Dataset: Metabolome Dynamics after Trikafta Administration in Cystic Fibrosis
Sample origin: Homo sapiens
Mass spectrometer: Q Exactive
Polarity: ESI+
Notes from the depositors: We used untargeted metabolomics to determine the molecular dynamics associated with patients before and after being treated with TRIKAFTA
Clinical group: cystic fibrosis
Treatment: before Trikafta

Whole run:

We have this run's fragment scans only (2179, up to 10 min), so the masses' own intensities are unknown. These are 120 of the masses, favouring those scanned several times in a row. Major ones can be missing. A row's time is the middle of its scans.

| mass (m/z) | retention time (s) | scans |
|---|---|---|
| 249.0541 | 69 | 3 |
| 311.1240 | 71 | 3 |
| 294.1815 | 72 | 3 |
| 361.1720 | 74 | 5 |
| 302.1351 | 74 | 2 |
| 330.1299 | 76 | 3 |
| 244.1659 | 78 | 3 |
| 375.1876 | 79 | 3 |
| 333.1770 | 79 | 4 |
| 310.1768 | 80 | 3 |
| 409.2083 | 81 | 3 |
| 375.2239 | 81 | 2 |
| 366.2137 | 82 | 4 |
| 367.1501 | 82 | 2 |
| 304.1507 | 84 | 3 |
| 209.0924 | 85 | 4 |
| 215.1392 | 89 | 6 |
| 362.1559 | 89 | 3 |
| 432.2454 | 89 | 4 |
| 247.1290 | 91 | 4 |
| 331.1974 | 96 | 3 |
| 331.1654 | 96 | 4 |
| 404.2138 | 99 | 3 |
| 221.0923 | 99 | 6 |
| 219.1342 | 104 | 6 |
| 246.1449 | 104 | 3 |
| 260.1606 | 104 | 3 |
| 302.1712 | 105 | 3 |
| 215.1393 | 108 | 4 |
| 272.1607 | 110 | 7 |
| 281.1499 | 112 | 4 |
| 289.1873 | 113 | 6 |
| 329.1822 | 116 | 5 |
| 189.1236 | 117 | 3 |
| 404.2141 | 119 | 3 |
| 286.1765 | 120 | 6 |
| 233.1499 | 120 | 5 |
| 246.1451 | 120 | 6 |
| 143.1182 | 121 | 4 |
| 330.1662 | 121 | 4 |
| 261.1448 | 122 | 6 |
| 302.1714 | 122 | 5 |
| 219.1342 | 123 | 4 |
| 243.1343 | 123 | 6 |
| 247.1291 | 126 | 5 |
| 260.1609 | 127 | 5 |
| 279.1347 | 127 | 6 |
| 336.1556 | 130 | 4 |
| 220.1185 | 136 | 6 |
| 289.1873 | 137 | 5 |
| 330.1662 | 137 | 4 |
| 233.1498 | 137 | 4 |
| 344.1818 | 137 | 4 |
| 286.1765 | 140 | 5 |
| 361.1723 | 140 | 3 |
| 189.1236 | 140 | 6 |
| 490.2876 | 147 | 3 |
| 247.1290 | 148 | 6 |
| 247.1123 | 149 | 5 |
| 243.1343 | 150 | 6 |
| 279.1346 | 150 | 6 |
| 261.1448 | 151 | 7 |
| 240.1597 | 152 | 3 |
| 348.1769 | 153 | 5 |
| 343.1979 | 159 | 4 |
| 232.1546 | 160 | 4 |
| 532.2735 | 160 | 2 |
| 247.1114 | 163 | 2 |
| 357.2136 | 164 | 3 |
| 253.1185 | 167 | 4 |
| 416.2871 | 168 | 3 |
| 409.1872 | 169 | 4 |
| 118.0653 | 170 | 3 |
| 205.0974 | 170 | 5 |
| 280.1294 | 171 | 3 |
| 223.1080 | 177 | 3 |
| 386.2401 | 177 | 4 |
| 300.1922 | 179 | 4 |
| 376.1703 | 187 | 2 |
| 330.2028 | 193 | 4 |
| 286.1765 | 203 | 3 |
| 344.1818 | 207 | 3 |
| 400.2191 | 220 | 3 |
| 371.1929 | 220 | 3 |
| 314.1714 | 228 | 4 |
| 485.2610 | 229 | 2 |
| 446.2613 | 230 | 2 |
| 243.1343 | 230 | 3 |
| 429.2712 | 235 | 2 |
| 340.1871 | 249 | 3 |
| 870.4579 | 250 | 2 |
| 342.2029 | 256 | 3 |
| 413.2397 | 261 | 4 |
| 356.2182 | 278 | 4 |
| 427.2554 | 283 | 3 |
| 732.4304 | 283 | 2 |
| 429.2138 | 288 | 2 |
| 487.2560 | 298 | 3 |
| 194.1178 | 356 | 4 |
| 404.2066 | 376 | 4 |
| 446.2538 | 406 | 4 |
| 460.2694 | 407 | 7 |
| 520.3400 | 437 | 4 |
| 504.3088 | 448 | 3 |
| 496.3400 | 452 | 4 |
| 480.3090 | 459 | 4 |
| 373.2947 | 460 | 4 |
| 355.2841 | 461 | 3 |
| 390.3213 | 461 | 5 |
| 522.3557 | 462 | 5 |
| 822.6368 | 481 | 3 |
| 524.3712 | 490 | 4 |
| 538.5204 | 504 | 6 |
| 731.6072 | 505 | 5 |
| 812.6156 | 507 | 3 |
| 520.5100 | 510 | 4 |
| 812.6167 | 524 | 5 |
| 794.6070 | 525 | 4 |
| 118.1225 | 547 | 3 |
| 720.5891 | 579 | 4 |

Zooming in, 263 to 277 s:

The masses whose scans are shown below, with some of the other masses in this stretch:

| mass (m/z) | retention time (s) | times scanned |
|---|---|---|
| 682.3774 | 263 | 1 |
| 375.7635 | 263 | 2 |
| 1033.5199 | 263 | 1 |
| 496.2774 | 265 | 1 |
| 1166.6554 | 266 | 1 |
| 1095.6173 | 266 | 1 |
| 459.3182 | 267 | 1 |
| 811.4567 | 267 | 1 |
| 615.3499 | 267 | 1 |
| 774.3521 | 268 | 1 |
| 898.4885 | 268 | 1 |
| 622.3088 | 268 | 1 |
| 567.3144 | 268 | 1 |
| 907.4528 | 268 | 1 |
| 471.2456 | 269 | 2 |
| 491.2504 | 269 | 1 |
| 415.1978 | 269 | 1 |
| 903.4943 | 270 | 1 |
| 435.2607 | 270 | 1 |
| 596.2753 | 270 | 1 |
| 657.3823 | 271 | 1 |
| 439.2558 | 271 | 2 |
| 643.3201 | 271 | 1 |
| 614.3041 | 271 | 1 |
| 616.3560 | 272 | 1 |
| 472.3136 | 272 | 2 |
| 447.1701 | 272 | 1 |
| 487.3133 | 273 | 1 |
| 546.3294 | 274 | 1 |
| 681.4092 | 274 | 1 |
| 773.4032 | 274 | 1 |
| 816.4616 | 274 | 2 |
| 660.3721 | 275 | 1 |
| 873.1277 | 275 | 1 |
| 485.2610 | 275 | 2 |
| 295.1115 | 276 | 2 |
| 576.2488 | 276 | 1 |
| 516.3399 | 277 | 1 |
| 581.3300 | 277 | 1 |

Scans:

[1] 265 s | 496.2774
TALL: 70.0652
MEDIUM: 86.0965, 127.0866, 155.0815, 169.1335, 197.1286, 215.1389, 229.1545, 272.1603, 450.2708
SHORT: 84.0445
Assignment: Likely formula C23H37N5O7 ([M+H]+, ion C23H38N5O7+). Estimated probability 0.98. Likely class: Polypeptides.
Peak assignments: 70.0652 C4H8N+; 84.0445 C4H6NO+; 86.0965 C5H12N+; 127.0866 C6H11N2O+; 155.0815 C7H11N2O2+; 169.1335 C9H17N2O+; 197.1286 C10H17N2O2+; 215.1389 C10H19N2O3+; 229.1545 C11H21N2O3+; 272.1603 C12H22N3O4+; 450.2708 C22H36N5O5+ (loss of CH2O2)

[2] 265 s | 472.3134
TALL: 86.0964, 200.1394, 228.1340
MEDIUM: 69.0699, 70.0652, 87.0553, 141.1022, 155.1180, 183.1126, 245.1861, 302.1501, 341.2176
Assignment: Likely formula C22H41N5O6 ([M+H]+, ion C22H42N5O6+). Estimated probability 0.98.
Peak assignments: 69.0699 C5H9+; 70.0652 C4H8N+; 86.0964 C5H12N+; 87.0553 C3H7N2O+; 141.1022 C7H13N2O+; 155.1180 C8H15N2O+; 183.1126 C9H15N2O2+; 200.1394 C9H18N3O2+; 228.1340 C10H18N3O3+; 245.1861 C12H25N2O3+; 341.2176 C16H29N4O4+

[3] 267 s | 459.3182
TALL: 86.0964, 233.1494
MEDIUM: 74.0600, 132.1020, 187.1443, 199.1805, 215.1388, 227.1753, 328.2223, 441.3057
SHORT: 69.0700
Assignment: Likely formula C22H42N4O6 ([M+H]+, ion C22H43N4O6+). Estimated probability 1.00.
Peak assignments: 69.0700 C5H9+; 74.0600 C3H8NO+; 86.0964 C5H12N+; 132.1020 C6H14NO2+; 187.1443 C9H19N2O2+; 199.1805 C11H23N2O+; 215.1388 C10H19N2O3+; 227.1753 C12H23N2O2+; 233.1494 C10H21N2O4+; 328.2223 C16H30N3O4+; 441.3057 C22H41N4O5+ (loss of H2O)

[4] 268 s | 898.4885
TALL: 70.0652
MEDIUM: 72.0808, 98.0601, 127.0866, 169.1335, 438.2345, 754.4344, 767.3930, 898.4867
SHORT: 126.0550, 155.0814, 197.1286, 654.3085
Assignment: Likely formula C40H67N9O14 ([M+H]+, ion C40H68N9O14+). Estimated probability 0.91.
Peak assignments: 70.0652 C4H8N+; 72.0808 C4H10N+; 98.0601 C5H8NO+; 126.0550 C6H8NO2+; 127.0866 C6H11N2O+; 155.0814 C7H11N2O2+; 169.1335 C9H17N2O+; 197.1286 C10H17N2O2+; 654.3085 C28H44N7O11+; 898.4867 precursor

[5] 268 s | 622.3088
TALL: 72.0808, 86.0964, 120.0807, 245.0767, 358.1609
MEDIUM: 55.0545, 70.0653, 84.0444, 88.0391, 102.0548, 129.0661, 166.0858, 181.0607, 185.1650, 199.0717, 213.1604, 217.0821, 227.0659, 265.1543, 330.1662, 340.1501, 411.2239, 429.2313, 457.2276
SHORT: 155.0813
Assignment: Likely formula C29H43N5O10 ([M+H]+, ion C29H44N5O10+). Estimated probability 1.00.
Peak assignments: 55.0545 C4H7+; 70.0653 C4H8N+; 72.0808 C4H10N+; 84.0444 C4H6NO+; 86.0964 C5H12N+; 88.0391 C3H6NO2+; 102.0548 C4H8NO2+; 120.0807 C8H10N+; 129.0661 C5H9N2O2+; 155.0813 C7H11N2O2+; 166.0858 C9H12NO2+; 181.0607 C8H9N2O3+; 185.1650 C10H21N2O+; 199.0717 C8H11N2O4+; 213.1604 C11H21N2O2+; 217.0821 C8H13N2O5+; 227.0659 C9H11N2O5+; 245.0767 C9H13N2O6+; 265.1543 C14H21N2O3+; 330.1662 C14H24N3O6+; 340.1501 C15H22N3O6+; 358.1609 C15H24N3O7+; 457.2276 C20H33N4O8+
Possible structures for C29H43N5O10 [M+H]+ (probability): CC(C)CC(NC(=O)C(CC(=O)O)NC(=O)C(N)CCC(=O)O)C(=O)NC(C(=O)NC(Cc1ccccc1)C(=O)O)C(C)C (in silico) 0.15; CCC(C)C(NC(=O)C(CC(=O)O)NC(=O)C(N)CCC(=O)O)C(=O)NC(C(=O)NC(Cc1ccccc1)C(=O)O)C(C)C (in silico) 0.06; none of these 0.79

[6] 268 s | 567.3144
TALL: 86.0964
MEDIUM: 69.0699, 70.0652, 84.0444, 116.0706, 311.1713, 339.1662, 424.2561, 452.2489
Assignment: Likely formula C26H42N6O8 ([M+H]+, ion C26H43N6O8+). Estimated probability 0.95. Likely class: Polypeptides.
Peak assignments: 69.0699 C5H9+; 70.0652 C4H8N+; 84.0444 C4H6NO+; 86.0964 C5H12N+; 116.0706 C5H10NO2+; 339.1662 C15H23N4O5+; 424.2561 C20H34N5O5+; 452.2489 C21H34N5O6+
Possible structures for C26H42N6O8 [M+H]+ (probability): CCC(C)C(NC(=O)C(CC(N)=O)NC(=O)C1CCC(=O)N1)C(=O)NC(C(=O)N1CCCC1C(=O)O)C(C)CC (in silico) 0.14; none of these 0.86

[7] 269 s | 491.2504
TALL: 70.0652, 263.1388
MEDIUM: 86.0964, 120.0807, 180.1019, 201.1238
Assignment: Composition C24H35N4O7+; not identified further. Estimated probability 1.00.
Peak assignments: 70.0652 C4H8N+; 86.0964 C5H12N+; 120.0807 C8H10N+; 180.1019 C10H14NO2+; 201.1238 C9H17N2O3+; 263.1388 C14H19N2O3+

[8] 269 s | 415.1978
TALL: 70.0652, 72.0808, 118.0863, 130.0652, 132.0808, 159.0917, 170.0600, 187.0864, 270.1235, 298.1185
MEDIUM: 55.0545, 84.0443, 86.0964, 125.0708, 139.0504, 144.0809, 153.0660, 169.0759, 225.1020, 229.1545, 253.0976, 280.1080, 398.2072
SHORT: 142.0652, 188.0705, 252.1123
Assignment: Likely formula C21H26N4O5 ([M+H]+, ion C21H27N4O5+). Estimated probability 0.95. Likely class: Carboxylic acids and derivatives.
Peak assignments: 55.0545 C4H7+; 70.0652 C4H8N+; 72.0808 C4H10N+; 84.0443 C4H6NO+; 86.0964 C5H12N+; 118.0863 C5H12NO2+; 125.0708 C6H9N2O+; 130.0652 C9H8N+; 132.0808 C9H10N+; 139.0504 C6H7N2O2+; 142.0652 C10H8N+; 144.0809 C10H10N+; 153.0660 C7H9N2O2+; 159.0917 C10H11N2+; 169.0759 C11H9N2+; 170.0600 C11H8NO+; 187.0864 C11H11N2O+; 188.0705 C11H10NO2+; 225.1020 C14H13N2O+; 229.1545 C11H21N2O3+; 252.1123 C15H14N3O+; 253.0976 C15H13N2O2+; 270.1235 C15H16N3O2+; 280.1080 C16H14N3O2+; 298.1185 C16H16N3O3+
Possible structures for C21H26N4O5 [M+H]+ (probability): CC(C)C(NC(=O)C(Cc1c[nH]c2ccccc12)NC(=O)C1CCC(=O)N1)C(=O)O (in silico) 0.17; none of these 0.83

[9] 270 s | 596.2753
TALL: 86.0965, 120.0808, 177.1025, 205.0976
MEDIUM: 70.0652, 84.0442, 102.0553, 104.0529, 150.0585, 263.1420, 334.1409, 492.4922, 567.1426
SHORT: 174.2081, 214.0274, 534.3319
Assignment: Likely formula C27H41N5O8S ([M+H]+, ion C27H42N5O8S+). Estimated probability 0.99. Likely class: Polypeptides.
Peak assignments: 70.0652 C4H8N+; 84.0442 C4H6NO+; 86.0965 C5H12N+; 102.0553 C4H8NO2+; 104.0529 C4H10NS+; 120.0808 C8H10N+; 150.0585 C5H12NO2S+; 177.1025 C10H13N2O+; 205.0976 C11H13N2O2+
Possible structures for C27H41N5O8S [M+H]+ (probability): CSCCC(NC(=O)C(CC(C)C)NC(=O)C(CCC(=O)O)NC(=O)C(Cc1ccccc1)NC(=O)CN)C(=O)O (in silico) 0.14; none of these 0.86

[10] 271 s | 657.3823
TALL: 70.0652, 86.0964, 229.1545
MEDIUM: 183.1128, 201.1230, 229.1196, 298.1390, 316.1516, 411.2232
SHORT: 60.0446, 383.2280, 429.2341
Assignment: Composition C30H53N6O10+; not identified further. Another ion of the same compound would help confirm this. Estimated probability 0.97.
Peak assignments: 60.0446 C2H6NO+; 70.0652 C4H8N+; 86.0964 C5H12N+; 183.1128 C9H15N2O2+; 201.1230 C9H17N2O3+; 229.1196 C11H13N6+; 229.1545 C11H21N2O3+; 298.1390 C13H20N3O5+; 429.2341 C19H33N4O7+

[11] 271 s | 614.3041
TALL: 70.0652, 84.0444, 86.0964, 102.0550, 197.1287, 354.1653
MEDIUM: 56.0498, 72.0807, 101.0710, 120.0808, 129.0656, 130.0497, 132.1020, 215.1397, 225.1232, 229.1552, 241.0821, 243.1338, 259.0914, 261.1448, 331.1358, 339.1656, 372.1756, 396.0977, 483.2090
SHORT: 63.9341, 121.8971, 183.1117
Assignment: Likely formula C27H43N5O11 ([M+H]+, ion C27H44N5O11+). Estimated probability 0.93.
Peak assignments: 56.0498 C3H6N+; 70.0652 C4H8N+; 72.0807 C4H10N+; 84.0444 C4H6NO+; 86.0964 C5H12N+; 101.0710 C4H9N2O+; 102.0550 C4H8NO2+; 120.0808 C8H10N+; 129.0656 C5H9N2O2+; 130.0497 C5H8NO3+; 132.1020 C6H14NO2+; 197.1287 C10H17N2O2+; 215.1397 C10H19N2O3+; 225.1232 C11H17N2O3+; 229.1552 C11H21N2O3+; 241.0821 C10H13N2O5+; 243.1338 C11H19N2O4+; 261.1448 C11H21N2O5+; 354.1653 C16H24N3O6+; 372.1756 C16H26N3O7+; 483.2090 C21H31N4O9+
Possible structures for C27H43N5O11 [M+H]+ (probability): CC(C)CC(NC(=O)C(CCC(=O)O)NC(=O)C(CCC(=O)O)NC(=O)C(CC(C)C)NC(=O)C1CCC(=O)N1)C(=O)O (in silico) 0.11; CCC(C)C(NC(=O)C(CCC(=O)O)NC(=O)C(CCC(=O)O)NC(=O)C(NC(=O)C1CCC(=O)N1)C(C)CC)C(=O)O (in silico) 0.05; none of these 0.84

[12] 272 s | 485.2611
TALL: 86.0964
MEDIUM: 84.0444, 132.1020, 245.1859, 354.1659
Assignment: Composition C22H37N4O8+; not identified further. Estimated probability 0.96. Likely class: Polypeptides.
Peak assignments: 84.0444 C4H6NO+; 86.0964 C5H12N+; 132.1020 C6H14NO2+; 245.1859 C12H25N2O3+; 354.1659 C16H24N3O6+

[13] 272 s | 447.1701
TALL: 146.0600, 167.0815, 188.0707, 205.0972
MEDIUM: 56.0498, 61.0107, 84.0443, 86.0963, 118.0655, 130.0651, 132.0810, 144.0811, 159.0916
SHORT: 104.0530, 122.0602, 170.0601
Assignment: Likely formula C21H26N4O5S ([M+H]+, ion C21H27N4O5S+). Estimated probability 1.00. Likely class: Carboxylic acids and derivatives.
Peak assignments: 56.0498 C3H6N+; 61.0107 C2H5S+; 84.0443 C4H6NO+; 86.0963 C5H12N+; 104.0530 C4H10NS+; 118.0655 C8H8N+; 122.0602 C7H8NO+; 130.0651 C9H8N+; 132.0810 C9H10N+; 144.0811 C10H10N+; 146.0600 C9H8NO+; 159.0916 C10H11N2+; 167.0815 C8H11N2O2+; 188.0707 C11H10NO2+; 205.0972 C11H13N2O2+
Possible structures for C21H26N4O5S [M+H]+ (probability): CSCCC(NC(=O)C1CCC(=O)N1)C(=O)NC(Cc1c[nH]c2ccccc12)C(=O)O (in silico) 0.22; none of these 0.78

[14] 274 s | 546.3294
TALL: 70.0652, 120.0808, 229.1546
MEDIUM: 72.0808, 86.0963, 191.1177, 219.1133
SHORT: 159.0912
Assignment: Likely formula C28H43N5O6 ([M+H]+, ion C28H44N5O6+). Estimated probability 0.99.
Peak assignments: 70.0652 C4H8N+; 72.0808 C4H10N+; 86.0963 C5H12N+; 120.0808 C8H10N+; 159.0912 C10H11N2+; 191.1177 C11H15N2O+; 219.1133 C12H15N2O2+; 229.1546 C11H21N2O3+

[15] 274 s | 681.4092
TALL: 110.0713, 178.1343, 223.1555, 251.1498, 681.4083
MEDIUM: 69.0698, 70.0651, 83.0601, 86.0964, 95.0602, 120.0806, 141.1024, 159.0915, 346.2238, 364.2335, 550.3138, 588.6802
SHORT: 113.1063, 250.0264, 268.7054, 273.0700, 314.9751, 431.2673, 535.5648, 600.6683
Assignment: Likely formula C35H52N8O6 ([M+H]+, ion C35H53N8O6+). Estimated probability 0.97.
Peak assignments: 69.0698 C5H9+; 70.0651 C4H8N+; 83.0601 C4H7N2+; 86.0964 C5H12N+; 95.0602 C5H7N2+; 110.0713 C5H8N3+; 120.0806 C8H10N+; 141.1024 C7H13N2O+; 159.0915 C10H11N2+; 178.1343 C10H16N3+; 223.1555 C11H19N4O+; 364.2335 C18H30N5O3+; 431.2673 C24H31N8+; 550.3138 C29H40N7O4+; 681.4083 precursor

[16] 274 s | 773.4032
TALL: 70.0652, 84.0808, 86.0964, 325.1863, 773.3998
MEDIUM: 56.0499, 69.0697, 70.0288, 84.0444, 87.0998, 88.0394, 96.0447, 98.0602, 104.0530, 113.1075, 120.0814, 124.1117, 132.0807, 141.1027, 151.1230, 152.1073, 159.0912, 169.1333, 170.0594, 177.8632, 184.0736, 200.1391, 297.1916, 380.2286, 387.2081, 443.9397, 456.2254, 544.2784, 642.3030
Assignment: Low-mass fragments fit 159.0912 C10H11N2+, 152.1073 C9H14NO+, 151.1230 C9H15N2+, 141.1027 C7H13N2O+, 132.0807 C9H10N+, 124.1117 C8H14N+, 120.0814 C8H10N+, 113.1075 C6H13N2+, 98.0602 C5H8NO+, 96.0447 C5H6NO+, 88.0394 C3H6NO2+, 86.0964 C5H12N+, 84.0808 C5H10N+, 84.0444 C4H6NO+, 70.0652 C4H8N+, 70.0288 C3H4NO+, 69.0697 C5H9+, 56.0499 C3H6N+. Formula: undetermined. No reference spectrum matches.

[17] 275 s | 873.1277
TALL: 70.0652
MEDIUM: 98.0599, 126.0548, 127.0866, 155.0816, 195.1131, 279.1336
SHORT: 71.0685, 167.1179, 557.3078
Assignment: Low-mass fragments fit 155.0816 C7H11N2O2+, 127.0866 C6H11N2O+, 126.0548 C6H8NO2+, 98.0599 C5H8NO+, 70.0652 C4H8N+. Formula: undetermined. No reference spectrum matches.

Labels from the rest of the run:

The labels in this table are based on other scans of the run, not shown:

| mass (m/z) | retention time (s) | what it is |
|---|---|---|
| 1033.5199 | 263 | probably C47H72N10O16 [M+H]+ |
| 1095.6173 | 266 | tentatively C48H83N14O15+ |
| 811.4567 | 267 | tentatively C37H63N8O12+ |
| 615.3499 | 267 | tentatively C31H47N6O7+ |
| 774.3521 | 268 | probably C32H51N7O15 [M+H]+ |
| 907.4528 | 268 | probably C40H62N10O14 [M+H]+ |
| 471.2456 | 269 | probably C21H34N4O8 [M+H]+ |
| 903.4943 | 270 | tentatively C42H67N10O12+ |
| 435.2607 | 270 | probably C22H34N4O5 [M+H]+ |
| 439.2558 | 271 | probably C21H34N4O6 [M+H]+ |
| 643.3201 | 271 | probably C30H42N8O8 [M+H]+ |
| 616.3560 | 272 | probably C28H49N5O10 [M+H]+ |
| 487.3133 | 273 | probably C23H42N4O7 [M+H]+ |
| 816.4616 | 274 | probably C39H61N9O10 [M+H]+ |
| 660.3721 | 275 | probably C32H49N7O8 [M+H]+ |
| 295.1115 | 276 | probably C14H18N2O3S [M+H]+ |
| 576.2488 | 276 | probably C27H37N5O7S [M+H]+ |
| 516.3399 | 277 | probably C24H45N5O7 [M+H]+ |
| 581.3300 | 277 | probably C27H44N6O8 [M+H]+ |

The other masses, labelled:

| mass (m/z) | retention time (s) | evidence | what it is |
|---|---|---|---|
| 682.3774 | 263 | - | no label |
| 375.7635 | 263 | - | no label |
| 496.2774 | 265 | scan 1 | probably C23H37N5O7 [M+H]+ |
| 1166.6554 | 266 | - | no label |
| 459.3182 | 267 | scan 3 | probably C22H42N4O6 [M+H]+ |
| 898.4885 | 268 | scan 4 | probably C40H67N9O14 [M+H]+ |
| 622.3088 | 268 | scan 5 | probably C29H43N5O10 [M+H]+ |
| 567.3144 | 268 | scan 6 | probably C26H42N6O8 [M+H]+ |
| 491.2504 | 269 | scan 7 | C24H35N4O7+ |
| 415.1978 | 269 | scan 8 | probably C21H26N4O5 [M+H]+ |
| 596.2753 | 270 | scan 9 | probably C27H41N5O8S [M+H]+ |
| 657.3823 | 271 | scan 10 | probably C30H53N6O10+ |
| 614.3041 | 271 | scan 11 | probably C27H43N5O11 [M+H]+ |
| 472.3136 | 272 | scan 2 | probably C22H41N5O6 [M+H]+ |
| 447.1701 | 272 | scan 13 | probably C21H26N4O5S [M+H]+ |
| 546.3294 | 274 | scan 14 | probably C28H43N5O6 [M+H]+ |
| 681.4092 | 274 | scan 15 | probably C35H52N8O6 [M+H]+ |
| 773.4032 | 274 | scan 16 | no label |
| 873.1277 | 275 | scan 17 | no label |
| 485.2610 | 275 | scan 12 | C22H37N4O8+ |